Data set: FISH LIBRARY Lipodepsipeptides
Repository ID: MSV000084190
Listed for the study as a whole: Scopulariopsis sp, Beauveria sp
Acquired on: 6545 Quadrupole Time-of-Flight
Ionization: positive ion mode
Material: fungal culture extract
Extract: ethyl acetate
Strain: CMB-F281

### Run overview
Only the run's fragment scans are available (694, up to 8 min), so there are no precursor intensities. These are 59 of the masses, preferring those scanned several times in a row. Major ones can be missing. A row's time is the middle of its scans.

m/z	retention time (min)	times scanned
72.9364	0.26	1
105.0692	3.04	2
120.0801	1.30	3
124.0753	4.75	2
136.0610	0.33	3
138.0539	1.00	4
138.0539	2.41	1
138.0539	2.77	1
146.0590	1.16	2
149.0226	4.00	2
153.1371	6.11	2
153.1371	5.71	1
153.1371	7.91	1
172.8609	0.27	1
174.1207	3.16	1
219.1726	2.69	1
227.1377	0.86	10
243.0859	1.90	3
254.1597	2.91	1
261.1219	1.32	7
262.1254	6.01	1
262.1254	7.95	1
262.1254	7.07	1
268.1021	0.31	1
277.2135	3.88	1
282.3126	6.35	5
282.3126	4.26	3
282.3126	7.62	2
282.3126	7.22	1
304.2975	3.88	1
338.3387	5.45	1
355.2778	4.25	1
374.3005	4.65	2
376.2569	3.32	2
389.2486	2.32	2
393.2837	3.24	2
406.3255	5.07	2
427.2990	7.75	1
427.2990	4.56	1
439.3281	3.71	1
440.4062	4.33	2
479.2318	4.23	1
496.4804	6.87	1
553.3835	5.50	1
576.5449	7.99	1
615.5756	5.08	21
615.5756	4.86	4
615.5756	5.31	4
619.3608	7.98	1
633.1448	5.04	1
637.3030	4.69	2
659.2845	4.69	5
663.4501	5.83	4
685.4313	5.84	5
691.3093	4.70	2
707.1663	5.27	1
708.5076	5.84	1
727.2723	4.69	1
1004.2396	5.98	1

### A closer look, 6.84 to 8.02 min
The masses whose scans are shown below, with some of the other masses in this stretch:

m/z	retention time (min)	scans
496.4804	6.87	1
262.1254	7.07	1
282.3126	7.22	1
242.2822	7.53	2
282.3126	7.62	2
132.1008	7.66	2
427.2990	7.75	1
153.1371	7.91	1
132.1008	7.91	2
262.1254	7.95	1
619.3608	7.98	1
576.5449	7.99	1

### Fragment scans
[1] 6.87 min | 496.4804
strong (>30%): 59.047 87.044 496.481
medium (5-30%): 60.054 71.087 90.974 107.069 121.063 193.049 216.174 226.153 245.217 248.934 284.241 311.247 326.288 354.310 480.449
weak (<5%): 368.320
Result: Fragments with one fitting formula: 107.069 C4H11O3+, 87.044 C4H7O2+, 71.087 C5H11+, 59.047 C3H7O+.

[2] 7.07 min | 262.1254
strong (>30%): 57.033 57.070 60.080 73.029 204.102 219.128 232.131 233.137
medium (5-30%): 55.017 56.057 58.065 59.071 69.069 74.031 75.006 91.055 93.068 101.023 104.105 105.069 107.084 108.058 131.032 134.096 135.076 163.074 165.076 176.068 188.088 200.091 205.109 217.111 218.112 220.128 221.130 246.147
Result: Ranked ion formulas (unconfirmed): C11H20NO6+, score 0.17. Fragments with one fitting formula: 104.105 C5H14NO+, 75.006 C2H3O3+, 73.029 C3H5O2+, 69.069 C5H9+, 60.080 C3H10N+, 58.065 C3H8N+, 57.070 C4H9+, 57.033 C3H5O+, 55.017 C3H3O+.

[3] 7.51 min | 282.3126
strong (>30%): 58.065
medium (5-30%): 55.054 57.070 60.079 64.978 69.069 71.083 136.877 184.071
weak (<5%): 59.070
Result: Composition C19H40N+; not identified further.
Annotated peaks: m/z 69.069 C5H9+; m/z 60.079 C3H10N+; m/z 58.065 C3H8N+; m/z 57.070 C4H9+; m/z 55.054 C4H7+

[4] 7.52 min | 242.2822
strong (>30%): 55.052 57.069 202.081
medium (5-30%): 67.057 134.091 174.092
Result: Composition C16H36N+; not identified further. Likely class: Organonitrogen compounds.
Annotated peaks: m/z 57.069 C4H9+; m/z 55.052 C4H7+

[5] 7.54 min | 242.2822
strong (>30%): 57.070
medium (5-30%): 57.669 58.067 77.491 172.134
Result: Composition C16H36N+; not identified further. Likely class: Organonitrogen compounds.
Annotated peaks: m/z 57.070 C4H9+

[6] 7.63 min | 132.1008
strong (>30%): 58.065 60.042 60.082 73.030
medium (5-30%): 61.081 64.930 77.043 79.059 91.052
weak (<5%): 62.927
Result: Composition C6H14NO2+; not identified further.
Candidates, with the chance of each: Beta-alanine betaine, C[N+](C)(C)CCC(=O)[O-] as [M]+ 26%; Alanine betaine, CC(C(=O)[O-])[N+](C)(C)C as [M+H]+ 6%; (3-hydroxy-2-oxopropyl)-trimethylazanium, C[N+](C)(C)CC(=O)CO as [M]+ 6%; (2-methoxy-2-oxoethyl)-trimethylazanium, COC(=O)C[N+](C)(C)C as [M]+ 4%; other 58%
Annotated peaks: m/z 60.082 C3H10N+; m/z 60.042 C2H6NO+; m/z 58.065 C3H8N+

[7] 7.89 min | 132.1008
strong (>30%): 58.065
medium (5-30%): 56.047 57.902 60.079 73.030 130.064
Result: Composition C6H14NO2+; not identified further.
Candidates, with the chance of each: Beta-alanine betaine, C[N+](C)(C)CCC(=O)[O-] as [M]+ 26%; Alanine betaine, CC(C(=O)[O-])[N+](C)(C)C as [M+H]+ 6%; (3-hydroxy-2-oxopropyl)-trimethylazanium, C[N+](C)(C)CC(=O)CO as [M]+ 6%; (2-methoxy-2-oxoethyl)-trimethylazanium, COC(=O)C[N+](C)(C)C as [M]+ 4%; other 58%
Annotated peaks: m/z 60.079 C3H10N+; m/z 58.065 C3H8N+

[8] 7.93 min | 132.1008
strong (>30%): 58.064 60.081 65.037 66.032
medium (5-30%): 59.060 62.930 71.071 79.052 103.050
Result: Likely formula C6H13NO2 ([M+H]+, ion C6H14NO2+).
Annotated peaks: m/z 79.052 C6H7+; m/z 66.032 C4H4N+; m/z 65.037 C5H5+; m/z 60.081 C3H10N+; m/z 58.064 C3H8N+

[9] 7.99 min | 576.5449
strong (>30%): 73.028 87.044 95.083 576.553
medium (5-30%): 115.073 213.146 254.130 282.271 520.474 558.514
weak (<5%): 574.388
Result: Fragments with one fitting formula: 87.044 C4H7O2+, 73.028 C3H5O2+.

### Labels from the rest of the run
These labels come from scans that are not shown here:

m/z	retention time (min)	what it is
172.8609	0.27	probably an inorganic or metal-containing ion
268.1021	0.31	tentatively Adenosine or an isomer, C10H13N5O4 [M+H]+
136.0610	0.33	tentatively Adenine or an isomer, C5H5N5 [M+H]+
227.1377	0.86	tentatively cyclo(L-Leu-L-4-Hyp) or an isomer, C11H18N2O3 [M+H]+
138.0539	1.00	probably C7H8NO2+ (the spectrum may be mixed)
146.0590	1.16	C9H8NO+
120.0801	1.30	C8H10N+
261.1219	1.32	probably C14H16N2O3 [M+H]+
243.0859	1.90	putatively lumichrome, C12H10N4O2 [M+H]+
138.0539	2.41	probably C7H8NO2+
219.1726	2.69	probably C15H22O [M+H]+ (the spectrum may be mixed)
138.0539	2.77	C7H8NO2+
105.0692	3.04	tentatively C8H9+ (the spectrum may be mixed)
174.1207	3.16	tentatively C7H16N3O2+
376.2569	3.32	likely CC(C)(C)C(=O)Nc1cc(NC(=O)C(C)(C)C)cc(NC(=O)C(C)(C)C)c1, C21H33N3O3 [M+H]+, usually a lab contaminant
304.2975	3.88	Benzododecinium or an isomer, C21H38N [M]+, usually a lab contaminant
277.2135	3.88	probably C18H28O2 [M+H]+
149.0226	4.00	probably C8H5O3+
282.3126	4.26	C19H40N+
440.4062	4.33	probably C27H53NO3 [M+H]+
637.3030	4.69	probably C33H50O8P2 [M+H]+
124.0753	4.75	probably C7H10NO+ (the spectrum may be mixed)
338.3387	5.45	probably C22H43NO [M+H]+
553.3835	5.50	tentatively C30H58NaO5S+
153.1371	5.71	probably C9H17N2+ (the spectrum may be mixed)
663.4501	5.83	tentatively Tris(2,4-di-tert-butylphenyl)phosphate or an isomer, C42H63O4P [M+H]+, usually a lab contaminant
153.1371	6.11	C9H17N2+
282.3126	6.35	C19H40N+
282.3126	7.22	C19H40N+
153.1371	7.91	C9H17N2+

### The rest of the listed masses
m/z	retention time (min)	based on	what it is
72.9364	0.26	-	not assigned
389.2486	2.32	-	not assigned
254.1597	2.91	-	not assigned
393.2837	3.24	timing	probably [M+NH4]+ of the molecule that gives 376.2569 (C21H33N3O3), usually a lab contaminant
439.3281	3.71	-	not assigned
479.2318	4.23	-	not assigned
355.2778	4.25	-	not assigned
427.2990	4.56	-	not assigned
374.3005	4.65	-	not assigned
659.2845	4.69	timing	probably [M+Na]+ of the molecule that gives 637.3030 (C33H50O8P2)
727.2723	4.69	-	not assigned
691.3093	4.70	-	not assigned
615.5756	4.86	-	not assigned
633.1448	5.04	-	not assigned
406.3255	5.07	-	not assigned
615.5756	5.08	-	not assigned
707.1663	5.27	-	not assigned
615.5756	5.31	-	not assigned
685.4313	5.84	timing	probably [M+Na]+ of the molecule that gives 663.4501 (tentatively Tris(2,4-di-tert-butylphenyl)phosphate or an isomer), usually a lab contaminant
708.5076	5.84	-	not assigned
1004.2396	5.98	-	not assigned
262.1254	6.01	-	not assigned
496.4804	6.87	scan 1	not assigned
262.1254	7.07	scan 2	not assigned
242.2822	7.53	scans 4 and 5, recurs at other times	C16H36N+ (perhaps background, or a peak's tail)
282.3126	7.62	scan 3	C19H40N+
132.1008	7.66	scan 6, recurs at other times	C6H14NO2+ (perhaps background, or a peak's tail)
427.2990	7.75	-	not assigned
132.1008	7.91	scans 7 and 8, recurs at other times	probably C6H13NO2 [M+H]+ (perhaps background, or a peak's tail)
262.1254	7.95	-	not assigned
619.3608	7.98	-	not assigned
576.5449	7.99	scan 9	not assigned

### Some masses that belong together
- At 3.32 min, 2 masses probably come from one molecule, likely CC(C)(C)C(=O)Nc1cc(NC(=O)C(C)(C)C)cc(NC(=O)C(C)(C)C)c1 (C21H33N3O3), usually a lab contaminant: 376.2569 [M+H]+ and 393.2837 [M+NH4]+.
- At 4.69 min, 2 masses probably come from one molecule, C33H50O8P2: 637.3030 [M+H]+ and 659.2845 [M+Na]+.
- At 5.83 min, 2 masses probably come from one molecule, tentatively Tris(2,4-di-tert-butylphenyl)phosphate or an isomer (C42H63O4P), usually a lab contaminant: 663.4501 [M+H]+ and 685.4313 [M+Na]+.